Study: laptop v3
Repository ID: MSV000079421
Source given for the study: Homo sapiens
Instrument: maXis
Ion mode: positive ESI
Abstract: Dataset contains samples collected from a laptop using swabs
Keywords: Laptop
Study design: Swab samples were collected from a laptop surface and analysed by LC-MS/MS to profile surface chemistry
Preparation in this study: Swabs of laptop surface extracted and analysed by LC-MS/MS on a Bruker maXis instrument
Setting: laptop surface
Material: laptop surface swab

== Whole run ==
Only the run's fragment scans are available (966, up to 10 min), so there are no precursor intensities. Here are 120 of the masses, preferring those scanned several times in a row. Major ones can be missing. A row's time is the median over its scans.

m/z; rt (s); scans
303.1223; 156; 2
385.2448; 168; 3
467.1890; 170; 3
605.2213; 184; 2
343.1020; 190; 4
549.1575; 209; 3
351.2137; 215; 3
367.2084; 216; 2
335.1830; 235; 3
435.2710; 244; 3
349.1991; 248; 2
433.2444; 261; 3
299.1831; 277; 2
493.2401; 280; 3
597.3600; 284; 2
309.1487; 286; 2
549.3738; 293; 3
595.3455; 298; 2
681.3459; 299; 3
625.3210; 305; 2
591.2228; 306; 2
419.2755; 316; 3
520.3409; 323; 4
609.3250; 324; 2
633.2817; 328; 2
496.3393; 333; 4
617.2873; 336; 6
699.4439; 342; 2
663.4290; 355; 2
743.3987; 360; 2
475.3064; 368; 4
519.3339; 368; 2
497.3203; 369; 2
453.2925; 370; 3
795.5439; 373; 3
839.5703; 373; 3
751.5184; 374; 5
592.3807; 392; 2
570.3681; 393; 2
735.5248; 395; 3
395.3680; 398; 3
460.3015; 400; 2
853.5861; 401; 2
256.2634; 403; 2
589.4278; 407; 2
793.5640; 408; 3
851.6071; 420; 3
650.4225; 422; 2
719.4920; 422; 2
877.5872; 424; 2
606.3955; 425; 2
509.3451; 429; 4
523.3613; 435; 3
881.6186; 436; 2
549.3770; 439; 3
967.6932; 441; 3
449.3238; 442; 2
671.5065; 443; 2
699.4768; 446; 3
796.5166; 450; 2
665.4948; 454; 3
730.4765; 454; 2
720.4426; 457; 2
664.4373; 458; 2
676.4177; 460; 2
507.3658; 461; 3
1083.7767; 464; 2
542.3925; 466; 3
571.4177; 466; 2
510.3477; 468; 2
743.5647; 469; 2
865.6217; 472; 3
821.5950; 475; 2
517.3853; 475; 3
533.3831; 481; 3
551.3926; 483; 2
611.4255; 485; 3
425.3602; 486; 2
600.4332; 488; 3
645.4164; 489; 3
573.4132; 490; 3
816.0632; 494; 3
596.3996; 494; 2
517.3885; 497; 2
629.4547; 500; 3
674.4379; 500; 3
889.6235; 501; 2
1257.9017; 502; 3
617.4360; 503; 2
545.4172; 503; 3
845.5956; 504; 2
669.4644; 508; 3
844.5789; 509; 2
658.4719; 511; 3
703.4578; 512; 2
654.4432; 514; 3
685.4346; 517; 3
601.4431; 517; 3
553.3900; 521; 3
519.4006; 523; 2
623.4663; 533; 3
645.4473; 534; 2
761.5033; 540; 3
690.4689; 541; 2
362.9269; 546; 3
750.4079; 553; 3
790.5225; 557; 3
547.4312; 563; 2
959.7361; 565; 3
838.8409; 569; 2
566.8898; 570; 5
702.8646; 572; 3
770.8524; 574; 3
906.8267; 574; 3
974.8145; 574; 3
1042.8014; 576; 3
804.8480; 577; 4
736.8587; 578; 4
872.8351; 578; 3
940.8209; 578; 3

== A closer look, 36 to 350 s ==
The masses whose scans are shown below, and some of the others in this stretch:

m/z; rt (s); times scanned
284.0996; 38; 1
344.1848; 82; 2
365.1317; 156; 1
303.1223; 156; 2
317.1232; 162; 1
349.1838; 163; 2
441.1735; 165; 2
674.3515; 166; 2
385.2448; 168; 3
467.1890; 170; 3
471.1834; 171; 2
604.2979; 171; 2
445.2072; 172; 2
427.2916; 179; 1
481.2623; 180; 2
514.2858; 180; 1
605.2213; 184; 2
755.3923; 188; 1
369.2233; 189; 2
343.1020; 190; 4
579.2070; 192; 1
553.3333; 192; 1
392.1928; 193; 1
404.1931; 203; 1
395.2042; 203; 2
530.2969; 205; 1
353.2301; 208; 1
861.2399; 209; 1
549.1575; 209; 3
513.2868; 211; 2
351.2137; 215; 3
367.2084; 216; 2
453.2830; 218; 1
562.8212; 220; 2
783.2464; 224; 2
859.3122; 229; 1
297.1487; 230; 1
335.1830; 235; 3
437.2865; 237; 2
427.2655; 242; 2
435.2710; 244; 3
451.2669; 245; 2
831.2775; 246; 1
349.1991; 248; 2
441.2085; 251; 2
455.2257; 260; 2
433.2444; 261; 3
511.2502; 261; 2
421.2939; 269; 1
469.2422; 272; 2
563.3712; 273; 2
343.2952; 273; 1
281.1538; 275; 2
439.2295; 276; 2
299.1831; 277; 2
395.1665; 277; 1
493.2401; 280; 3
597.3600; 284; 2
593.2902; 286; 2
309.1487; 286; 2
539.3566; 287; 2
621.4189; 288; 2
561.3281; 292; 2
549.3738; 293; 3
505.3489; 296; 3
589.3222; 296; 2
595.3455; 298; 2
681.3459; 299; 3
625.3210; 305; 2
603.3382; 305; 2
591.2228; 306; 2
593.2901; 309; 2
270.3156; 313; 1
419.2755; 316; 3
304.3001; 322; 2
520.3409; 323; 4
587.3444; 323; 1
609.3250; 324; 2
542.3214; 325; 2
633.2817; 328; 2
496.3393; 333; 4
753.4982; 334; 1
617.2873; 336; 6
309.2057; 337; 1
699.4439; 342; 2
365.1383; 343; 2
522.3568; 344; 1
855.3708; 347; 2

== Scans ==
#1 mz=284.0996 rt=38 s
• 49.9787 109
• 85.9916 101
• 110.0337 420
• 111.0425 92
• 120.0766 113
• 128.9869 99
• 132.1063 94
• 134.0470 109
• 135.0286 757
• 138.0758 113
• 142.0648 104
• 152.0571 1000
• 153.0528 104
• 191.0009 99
Ion C10H14N5O5+, likely [M+H]+ of C10H13N5O5; structure open. Estimated probability 0.92. Class: Purine nucleosides.
Peak formulas, by exact mass: 120.0766 C3H10N3O2+ | 134.0470 C5H4N5+ | 135.0286 C4H7O5+ | 152.0571 C5H6N5O+ | 153.0528 C6H7N3O2+•
Ranked candidates for C10H13N5O5 [M+H]+: Guanosine, Nc1nc2c(ncn2C2OC(CO)C(O)C2O)c(=O)[nH]1, p=0.34 | Crotonoside, Nc1nc(O)nc2c1ncn2C1OC(CO)C(O)C1O, p=0.05 | 7-beta-Ribofuranosylguanine, Nc1nc2ncn(C3OC(CO)C(O)C3O)c2c(=O)[nH]1, p=0.04 | something else, p=0.57

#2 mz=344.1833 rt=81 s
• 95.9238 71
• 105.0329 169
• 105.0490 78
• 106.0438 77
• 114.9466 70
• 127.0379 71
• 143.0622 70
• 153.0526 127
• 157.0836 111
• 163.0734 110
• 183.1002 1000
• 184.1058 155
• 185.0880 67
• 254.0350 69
Ion formula probably C18H27NNaO4+. Estimated probability 0.58.
Peak formulas, by exact mass: 105.0329 C7H5O+ | 127.0379 C6H7O3+ | 153.0526 C6H10NaO3+ | 157.0836 C6H14NaO3+ | 163.0734 C8H12NaO2+ | 183.1002 C8H16NaO3+

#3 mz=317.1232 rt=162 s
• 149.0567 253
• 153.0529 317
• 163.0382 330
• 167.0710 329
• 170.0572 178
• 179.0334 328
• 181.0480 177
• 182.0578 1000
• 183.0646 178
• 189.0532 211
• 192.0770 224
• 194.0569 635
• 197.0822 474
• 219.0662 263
Ion C14H21O8+, likely [M+H]+ of C14H20O8; structure open. Estimated probability 0.92.
Peak formulas, by exact mass: 163.0382 C9H7O3+ | 167.0710 C9H11O3+ | 170.0572 C8H10O4+• | 182.0578 C9H10O4+• | 183.0646 C9H11O4+ | 192.0770 C11H12O3+• | 194.0569 C10H10O4+• | 219.0662 C12H11O4+

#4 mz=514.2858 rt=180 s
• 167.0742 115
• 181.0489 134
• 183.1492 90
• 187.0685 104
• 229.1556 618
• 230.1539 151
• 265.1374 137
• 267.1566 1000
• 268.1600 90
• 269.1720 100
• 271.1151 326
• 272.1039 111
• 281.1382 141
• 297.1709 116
No annotation.

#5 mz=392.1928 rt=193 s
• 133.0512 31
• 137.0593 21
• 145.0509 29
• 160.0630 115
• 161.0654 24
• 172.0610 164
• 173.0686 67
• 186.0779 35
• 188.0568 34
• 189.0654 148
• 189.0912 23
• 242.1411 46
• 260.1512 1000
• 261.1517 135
Ion C18H26N5O5+, likely [M+H]+ of C18H25N5O5; structure open. Estimated probability 0.95. Class: Purine nucleosides.
Peak formulas, by exact mass: 160.0630 C9H8N2O+• | 189.0654 C10H9N2O2+ | 260.1512 C13H18N5O+
Ranked candidates for C18H25N5O5 [M+H]+: CCCCCC(O)c1cnc2c3ncn(C4OC(CO)C(O)C4O)c3ncn12 (in silico), p=0.19 | CCCCCC(O)C#Cc1nc(N)c2ncn(C3OC(CO)C(O)C3O)c2n1, p=0.12 | something else, p=0.69

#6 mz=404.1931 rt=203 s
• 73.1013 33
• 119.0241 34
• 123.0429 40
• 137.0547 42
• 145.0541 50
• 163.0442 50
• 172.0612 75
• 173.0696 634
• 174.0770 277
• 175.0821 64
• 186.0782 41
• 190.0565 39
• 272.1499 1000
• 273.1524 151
Ion C19H26N5O5+, likely [M+H]+ of C19H25N5O5; structure open. Estimated probability 0.94.
Peak formulas, by exact mass: 137.0547 C3H9N2O4+ | 173.0696 C8H7N5+• | 186.0782 C9H8N5+ | 272.1499 C14H18N5O+
Ranked candidates for C19H25N5O5 [M+H]+: CCCCCC(=O)Cc1cnc2c3ncn(C4OC(CO)C(O)C4O)c3ncn12 (in silico), p=0.23 | something else, p=0.77

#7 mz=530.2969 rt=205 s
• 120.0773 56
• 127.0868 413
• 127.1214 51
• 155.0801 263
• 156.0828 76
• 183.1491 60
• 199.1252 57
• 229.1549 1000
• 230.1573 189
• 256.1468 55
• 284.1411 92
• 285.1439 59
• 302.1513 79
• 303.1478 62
Ion C27H40N5O6+, likely [M+H]+ of C27H39N5O6; structure open. Estimated probability 0.94. Class: Polypeptides.
Peak formulas, by exact mass: 120.0773 C3H10N3O2+ | 127.0868 C6H11N2O+ | 155.0801 C5H9N5O+• | 183.1491 C10H19N2O+ | 229.1549 C11H21N2O3+ | 285.1439 C13H21N2O5+
Ranked candidates for C27H39N5O6 [M+H]+: CCC(C)C(NC(=O)C1CCCN1C(=O)C(Cc1ccccc1)NC(=O)C1CCCN1C(=O)CN)C(=O)O, p=0.49 | CC(C)CC(NC(=O)C1CCCN1C(=O)C(Cc1ccccc1)NC(=O)C1CCCN1C(=O)CN)C(=O)O, p=0.21 | something else, p=0.30

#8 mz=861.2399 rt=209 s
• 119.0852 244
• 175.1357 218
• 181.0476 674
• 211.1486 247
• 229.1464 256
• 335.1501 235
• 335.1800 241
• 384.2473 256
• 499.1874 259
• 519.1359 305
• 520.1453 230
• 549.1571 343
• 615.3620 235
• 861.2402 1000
Ion C38H46NaO21+, likely [M+Na]+ of C38H46O21; structure open. Another ion of the same compound would help confirm this. Estimated probability 0.78.
Peak formulas, by exact mass: 119.0852 C9H11+ | 181.0476 C7H10NaO4+ | 211.1486 C16H19+ | 335.1501 C18H23O6+ | 335.1800 C26H23+ | 499.1874 C16H35O17+ | 519.1359 C21H27O15+ | 520.1453 C21H28O15+• | 861.2402 precursor

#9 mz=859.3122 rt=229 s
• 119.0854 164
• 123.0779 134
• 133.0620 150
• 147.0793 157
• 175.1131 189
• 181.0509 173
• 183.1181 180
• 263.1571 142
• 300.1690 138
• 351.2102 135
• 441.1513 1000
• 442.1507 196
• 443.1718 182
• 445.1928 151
Composition C44H52NaO16+; not identified further. Another ion of the same compound would help confirm this. Estimated probability 0.91.
Peak formulas, by exact mass: 119.0854 C9H11+ | 123.0779 C6H12NaO+ | 133.0620 C7H10NaO+ | 300.1690 C17H25NaO3+•

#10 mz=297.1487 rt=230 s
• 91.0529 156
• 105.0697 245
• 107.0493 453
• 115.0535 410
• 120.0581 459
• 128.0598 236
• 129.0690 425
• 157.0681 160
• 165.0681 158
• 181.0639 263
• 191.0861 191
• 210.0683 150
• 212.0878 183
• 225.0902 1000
Ion C19H21O3+, likely [M+H]+ of C19H20O3; structure open. Estimated probability 0.92.
Peak formulas, by exact mass: 105.0697 C8H9+ | 107.0493 C7H7O+ | 115.0535 C9H7+ | 129.0690 C10H9+ | 181.0639 C13H9O+ | 191.0861 C15H11+ | 210.0683 C14H10O2+• | 225.0902 C15H13O2+ loss of C4H8O

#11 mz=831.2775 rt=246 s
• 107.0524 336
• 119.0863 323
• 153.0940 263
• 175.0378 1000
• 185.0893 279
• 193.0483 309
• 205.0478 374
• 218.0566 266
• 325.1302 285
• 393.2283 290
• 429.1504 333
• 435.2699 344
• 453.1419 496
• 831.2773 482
Small ions: 119.0863 C9H11+.

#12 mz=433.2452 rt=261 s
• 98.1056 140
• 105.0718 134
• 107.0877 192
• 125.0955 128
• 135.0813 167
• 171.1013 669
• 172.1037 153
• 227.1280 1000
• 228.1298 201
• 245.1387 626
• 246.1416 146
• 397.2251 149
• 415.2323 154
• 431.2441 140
Formula candidates: C22H33N4O5+, score 0.11. Precursor loses 2 H2O to 397.2251. Small ions: 135.0813 C9H11O+.

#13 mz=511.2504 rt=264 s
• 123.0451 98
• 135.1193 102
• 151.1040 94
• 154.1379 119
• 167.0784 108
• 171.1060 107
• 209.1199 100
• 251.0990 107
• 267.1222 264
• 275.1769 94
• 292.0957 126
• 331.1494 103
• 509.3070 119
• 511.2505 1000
No confident match or formula.

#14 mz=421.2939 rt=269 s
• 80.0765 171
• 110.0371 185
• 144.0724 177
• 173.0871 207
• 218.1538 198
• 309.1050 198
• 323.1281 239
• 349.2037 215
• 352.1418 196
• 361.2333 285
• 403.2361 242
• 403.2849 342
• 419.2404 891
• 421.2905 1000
Precursor loses H2O to 403.2849.

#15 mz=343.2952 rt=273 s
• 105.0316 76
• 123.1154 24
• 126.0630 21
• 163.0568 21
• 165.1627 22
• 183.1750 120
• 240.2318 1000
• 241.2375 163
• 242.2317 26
Composition C19H39N2O3+; not identified further. Estimated probability 1.00. Class: Carboxylic acids and derivatives.
Peak formulas, by exact mass: 183.1750 C12H23O+ | 240.2318 C15H30NO+

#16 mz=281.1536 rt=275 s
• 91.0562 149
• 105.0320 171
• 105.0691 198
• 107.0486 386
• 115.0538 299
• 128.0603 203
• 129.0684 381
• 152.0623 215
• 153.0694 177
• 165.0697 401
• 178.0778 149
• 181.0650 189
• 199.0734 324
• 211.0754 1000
Composition C19H21O2+; not identified further. Estimated probability 0.96.
Peak formulas, by exact mass: 105.0691 C8H9+ | 107.0486 C7H7O+ | 115.0538 C9H7+ | 152.0623 C12H8+• | 153.0694 C12H9+ | 165.0697 C13H9+ | 178.0778 C14H10+• | 181.0650 C13H9O+ | 211.0754 C14H11O2+ loss of C5H10

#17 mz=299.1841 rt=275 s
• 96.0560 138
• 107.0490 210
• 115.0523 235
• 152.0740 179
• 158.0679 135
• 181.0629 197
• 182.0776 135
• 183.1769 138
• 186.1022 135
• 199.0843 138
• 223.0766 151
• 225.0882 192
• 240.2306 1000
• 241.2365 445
Ion formula probably C16H27O5+. This scan alone may not settle the call. Some main peaks are unassigned, so the spectrum may be mixed.

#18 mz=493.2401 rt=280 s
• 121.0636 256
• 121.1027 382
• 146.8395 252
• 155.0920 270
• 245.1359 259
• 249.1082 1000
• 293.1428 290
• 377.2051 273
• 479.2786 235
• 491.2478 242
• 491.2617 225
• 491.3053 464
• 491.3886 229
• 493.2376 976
Small ions: 155.0920 C6H11N4O+.

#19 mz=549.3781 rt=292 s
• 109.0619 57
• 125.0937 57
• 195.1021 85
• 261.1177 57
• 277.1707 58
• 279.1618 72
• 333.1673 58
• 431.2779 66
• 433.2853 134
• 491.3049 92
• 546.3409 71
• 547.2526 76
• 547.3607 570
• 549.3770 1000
Ion formula probably C32H53O7+.

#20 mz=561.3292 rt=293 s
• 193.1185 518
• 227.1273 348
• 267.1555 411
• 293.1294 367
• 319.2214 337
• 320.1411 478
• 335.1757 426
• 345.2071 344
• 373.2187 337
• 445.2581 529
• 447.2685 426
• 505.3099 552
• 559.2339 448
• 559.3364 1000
Ion formula probably C28H49O11+. This scan alone may not settle the call. Some main peaks are unassigned, so the spectrum may be mixed.

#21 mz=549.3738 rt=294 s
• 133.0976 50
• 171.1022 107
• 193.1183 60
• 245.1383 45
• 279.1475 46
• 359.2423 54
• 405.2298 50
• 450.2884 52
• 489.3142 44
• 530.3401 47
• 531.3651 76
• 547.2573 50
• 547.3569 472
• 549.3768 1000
Precursor loses H2O to 531.3651. Small ions: 171.1022 C9H15O3+.

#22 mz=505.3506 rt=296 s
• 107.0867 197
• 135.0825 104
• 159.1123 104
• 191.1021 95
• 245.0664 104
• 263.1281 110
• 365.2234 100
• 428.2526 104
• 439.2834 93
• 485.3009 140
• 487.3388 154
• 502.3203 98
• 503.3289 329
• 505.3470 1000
Precursor loses H2O to 487.3388.

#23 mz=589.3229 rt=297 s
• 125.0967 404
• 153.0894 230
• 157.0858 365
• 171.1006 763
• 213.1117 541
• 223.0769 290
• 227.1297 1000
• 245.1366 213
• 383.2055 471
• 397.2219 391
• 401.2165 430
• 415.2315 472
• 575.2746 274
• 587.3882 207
Composition C29H49O12+; not identified further. Estimated probability 0.98.
Peak formulas, by exact mass: 125.0967 C8H13O+ | 157.0858 C8H13O3+ | 171.1006 C9H15O3+ | 213.1117 C11H17O4+ | 383.2055 C20H31O7+ | 397.2219 C21H33O7+ | 401.2165 C20H33O8+ | 415.2315 C21H35O8+

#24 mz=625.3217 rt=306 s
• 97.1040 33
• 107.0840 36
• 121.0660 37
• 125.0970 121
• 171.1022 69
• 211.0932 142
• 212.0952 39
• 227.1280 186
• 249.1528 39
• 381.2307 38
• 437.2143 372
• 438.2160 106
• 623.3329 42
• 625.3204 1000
Ion formula probably C30H50NaO12+. This scan alone may not settle the call. Estimated probability 0.79.
Peak formulas, by exact mass: 125.0970 C8H13O+ | 171.1022 C9H15O3+ | 211.0932 C9H16NaO4+ | 227.1280 C12H19O4+ | 625.3204 precursor

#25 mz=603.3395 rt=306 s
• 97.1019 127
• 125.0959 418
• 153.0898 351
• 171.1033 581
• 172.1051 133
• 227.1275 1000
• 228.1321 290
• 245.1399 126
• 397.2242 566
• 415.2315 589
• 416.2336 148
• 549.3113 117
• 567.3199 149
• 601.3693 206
Ion formula probably C30H51O12+. This scan alone may not settle the call. Estimated probability 0.81.
Peak formulas, by exact mass: 97.1019 C7H13+ | 125.0959 C8H13O+ | 227.1275 C12H19O4+ | 397.2242 C21H33O7+ | 415.2315 C21H35O8+

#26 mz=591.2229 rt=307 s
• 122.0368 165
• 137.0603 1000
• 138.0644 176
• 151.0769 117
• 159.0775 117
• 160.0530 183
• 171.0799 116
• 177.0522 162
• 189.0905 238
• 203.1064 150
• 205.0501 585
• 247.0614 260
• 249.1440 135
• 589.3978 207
Ion formula probably C31H36NaO10+. This scan alone may not settle the call. Estimated probability 0.74.
Peak formulas, by exact mass: 122.0368 C7H6O2+• | 137.0603 C8H9O2+ | 159.0775 C9H12NaO+ | 171.0799 C12H11O+ | 177.0522 C8H10NaO3+ | 189.0905 C12H13O2+ | 203.1064 C13H15O2+ | 205.0501 C11H9O4+ | 247.0614 C13H11O5+

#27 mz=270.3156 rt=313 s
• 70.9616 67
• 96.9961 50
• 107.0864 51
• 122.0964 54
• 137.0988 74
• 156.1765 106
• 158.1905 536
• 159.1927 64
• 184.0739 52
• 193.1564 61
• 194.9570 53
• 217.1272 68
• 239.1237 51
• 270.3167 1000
Composition C18H40N+; not identified further. Estimated probability 0.95. Class: Organonitrogen compounds.
Peak formulas, by exact mass: 158.1905 C10H24N+ | 270.3167 precursor

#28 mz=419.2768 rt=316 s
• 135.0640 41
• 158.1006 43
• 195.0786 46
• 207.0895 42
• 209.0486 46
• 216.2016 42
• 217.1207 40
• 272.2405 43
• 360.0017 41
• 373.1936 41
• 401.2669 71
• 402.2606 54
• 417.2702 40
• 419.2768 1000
Ion formula probably C25H39O5+. This scan alone may not settle the call.

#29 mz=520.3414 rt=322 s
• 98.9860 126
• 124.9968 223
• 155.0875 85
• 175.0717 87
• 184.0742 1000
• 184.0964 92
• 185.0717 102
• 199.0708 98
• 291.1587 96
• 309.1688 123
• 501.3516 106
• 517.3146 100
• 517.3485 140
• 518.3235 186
A weak lead: LPC 18:2, C26H50NO7P, [M+H]+. Estimated probability 0.58.
Peak formulas, by exact mass: 184.0742 C5H15NO4P+ | 184.0964 C9H14NO3+

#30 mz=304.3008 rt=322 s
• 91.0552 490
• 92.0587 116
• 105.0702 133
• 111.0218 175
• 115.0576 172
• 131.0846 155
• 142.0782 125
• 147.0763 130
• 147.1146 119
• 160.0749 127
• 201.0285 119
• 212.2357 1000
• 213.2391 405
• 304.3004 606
Composition C21H38N+; not identified further.

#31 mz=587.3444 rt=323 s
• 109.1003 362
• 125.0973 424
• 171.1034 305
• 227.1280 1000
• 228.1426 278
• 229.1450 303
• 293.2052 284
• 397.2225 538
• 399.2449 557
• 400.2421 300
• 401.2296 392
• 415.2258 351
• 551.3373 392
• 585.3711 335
Small ions: 109.1003 C8H13+.

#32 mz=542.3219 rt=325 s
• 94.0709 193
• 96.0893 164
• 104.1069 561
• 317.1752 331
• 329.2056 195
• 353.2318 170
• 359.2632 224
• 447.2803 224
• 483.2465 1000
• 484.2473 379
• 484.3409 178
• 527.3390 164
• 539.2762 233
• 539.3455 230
Elutes with scan 29, and the two masses fit one molecule, C26H50NO7P, as [M+H]+ there and [M+Na]+ here. The ion is then C26H50NNaO7P+.

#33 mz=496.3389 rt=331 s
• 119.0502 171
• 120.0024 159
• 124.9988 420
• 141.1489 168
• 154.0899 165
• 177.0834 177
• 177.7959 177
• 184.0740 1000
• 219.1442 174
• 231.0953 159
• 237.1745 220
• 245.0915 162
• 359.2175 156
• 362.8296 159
Ion formula probably C24H51NO7P+.

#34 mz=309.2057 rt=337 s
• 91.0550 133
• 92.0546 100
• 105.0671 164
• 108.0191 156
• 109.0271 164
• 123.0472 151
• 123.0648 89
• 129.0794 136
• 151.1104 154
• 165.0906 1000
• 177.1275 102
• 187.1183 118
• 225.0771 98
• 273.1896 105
Composition C18H29O4+; not identified further. Estimated probability 0.98.
Peak formulas, by exact mass: 91.0550 C7H7+ | 123.0648 C4H11O4+ | 165.0906 C10H13O2+ | 177.1275 C12H17O+
Ranked candidates for C18H28O4 [M+H]+: 5-O-Methylembelin, CCCCCCCCCCCC1=C(O)C(=O)C=C(OC)C1=O, p=0.11 | (2-hydroxy-3-pentyl-4,6-dipropylphenyl) hydrogen carbonate, CCCCCc1c(CCC)cc(CCC)c(OC(=O)O)c1O, p=0.04 | something else, p=0.85

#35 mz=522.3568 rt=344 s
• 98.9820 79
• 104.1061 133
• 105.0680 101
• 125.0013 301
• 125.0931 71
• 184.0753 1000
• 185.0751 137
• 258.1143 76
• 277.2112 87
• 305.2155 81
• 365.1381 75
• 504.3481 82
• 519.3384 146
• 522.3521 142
Composition C26H53NO7P+; not identified further. Estimated probability 0.99. Class: Glycerophospholipids.
Peak formulas, by exact mass: 104.1061 C5H14NO+ | 184.0753 C12H10NO+ | 522.3521 precursor

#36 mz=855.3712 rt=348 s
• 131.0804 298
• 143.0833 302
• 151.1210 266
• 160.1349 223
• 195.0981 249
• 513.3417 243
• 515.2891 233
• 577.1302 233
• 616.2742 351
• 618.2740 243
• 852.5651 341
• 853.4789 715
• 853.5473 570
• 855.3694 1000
Small ions: 131.0804 C5H11N2O2+.

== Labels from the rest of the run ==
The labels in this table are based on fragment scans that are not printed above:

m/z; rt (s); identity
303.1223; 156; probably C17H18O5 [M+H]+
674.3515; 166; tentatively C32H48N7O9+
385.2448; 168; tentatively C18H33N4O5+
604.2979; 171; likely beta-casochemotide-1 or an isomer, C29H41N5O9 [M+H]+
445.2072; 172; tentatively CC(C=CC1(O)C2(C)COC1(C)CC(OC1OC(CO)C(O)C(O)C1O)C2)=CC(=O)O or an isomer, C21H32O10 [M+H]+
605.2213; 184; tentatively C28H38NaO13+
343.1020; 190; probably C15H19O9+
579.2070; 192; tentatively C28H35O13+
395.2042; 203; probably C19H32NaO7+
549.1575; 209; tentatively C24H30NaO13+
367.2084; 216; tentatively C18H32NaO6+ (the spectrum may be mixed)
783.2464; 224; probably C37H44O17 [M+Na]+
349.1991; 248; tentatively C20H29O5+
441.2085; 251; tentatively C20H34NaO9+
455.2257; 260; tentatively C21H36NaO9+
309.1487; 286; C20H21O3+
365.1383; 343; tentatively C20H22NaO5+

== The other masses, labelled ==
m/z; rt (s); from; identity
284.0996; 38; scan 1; probably C10H13N5O5 [M+H]+
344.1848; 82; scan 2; tentatively C18H27NNaO4+
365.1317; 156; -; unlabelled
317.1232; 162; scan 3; probably C14H20O8 [M+H]+
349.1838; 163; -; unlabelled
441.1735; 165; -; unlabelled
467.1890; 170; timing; probably [M+Na]+ of the molecule that gives 445.2072 (C21H32O10)
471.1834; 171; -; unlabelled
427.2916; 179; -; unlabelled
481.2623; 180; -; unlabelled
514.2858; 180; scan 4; unlabelled
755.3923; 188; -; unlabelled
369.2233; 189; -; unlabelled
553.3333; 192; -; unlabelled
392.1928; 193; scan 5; probably C18H25N5O5 [M+H]+
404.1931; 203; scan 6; probably C19H25N5O5 [M+H]+
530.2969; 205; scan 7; probably C27H39N5O6 [M+H]+
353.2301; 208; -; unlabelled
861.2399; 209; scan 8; probably C38H46O21 [M+Na]+
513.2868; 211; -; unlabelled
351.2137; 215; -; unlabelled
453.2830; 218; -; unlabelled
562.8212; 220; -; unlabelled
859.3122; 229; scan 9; probably C44H52NaO16+
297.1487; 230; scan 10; probably C19H20O3 [M+H]+
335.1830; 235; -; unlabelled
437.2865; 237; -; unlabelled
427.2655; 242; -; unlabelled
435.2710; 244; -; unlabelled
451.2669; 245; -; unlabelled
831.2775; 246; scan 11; unlabelled
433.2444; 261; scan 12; unlabelled
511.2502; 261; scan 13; unlabelled
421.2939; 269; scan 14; unlabelled
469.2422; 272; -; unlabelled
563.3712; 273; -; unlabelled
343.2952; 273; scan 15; C19H39N2O3+
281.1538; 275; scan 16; C19H21O2+
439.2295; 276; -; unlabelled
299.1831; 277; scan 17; tentatively C16H27O5+ (the spectrum may be mixed)
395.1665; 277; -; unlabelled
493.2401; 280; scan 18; unlabelled
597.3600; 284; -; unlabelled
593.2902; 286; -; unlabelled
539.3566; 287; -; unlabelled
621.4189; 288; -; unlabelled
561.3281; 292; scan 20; tentatively C28H49O11+ (the spectrum may be mixed)
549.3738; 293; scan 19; tentatively C32H53O7+
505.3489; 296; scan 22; unlabelled
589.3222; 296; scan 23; C29H49O12+
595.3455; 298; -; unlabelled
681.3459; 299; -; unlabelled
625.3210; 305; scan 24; tentatively C30H50NaO12+
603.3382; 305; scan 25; tentatively C30H51O12+
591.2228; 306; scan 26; tentatively C31H36NaO10+
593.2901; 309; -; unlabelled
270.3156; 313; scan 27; C18H40N+
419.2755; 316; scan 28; tentatively C25H39O5+
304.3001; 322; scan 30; probably C21H38N+
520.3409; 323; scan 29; tentatively LPC 18:2, C26H50NO7P [M+H]+
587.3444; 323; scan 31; unlabelled
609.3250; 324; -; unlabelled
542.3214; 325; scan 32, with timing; probably [M+Na]+ of the molecule that gives 520.3409 (tentatively LPC 18:2)
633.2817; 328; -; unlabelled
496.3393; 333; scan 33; tentatively C24H51NO7P+
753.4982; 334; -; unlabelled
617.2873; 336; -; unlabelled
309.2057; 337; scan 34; C18H29O4+
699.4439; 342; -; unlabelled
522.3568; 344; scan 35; C26H53NO7P+
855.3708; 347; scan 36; unlabelled

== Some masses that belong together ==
- At 172 s, 2 masses probably come from one molecule, tentatively CC(C=CC1(O)C2(C)COC1(C)CC(OC1OC(CO)C(O)C(O)C1O)C2)=CC(=O)O or an isomer (C21H32O10): 445.2072 [M+H]+ and 467.1890 [M+Na]+.
- At 323 s, 2 masses probably come from one molecule, tentatively LPC 18:2 (C26H50NO7P): 520.3409 [M+H]+ and 542.3214 [M+Na]+.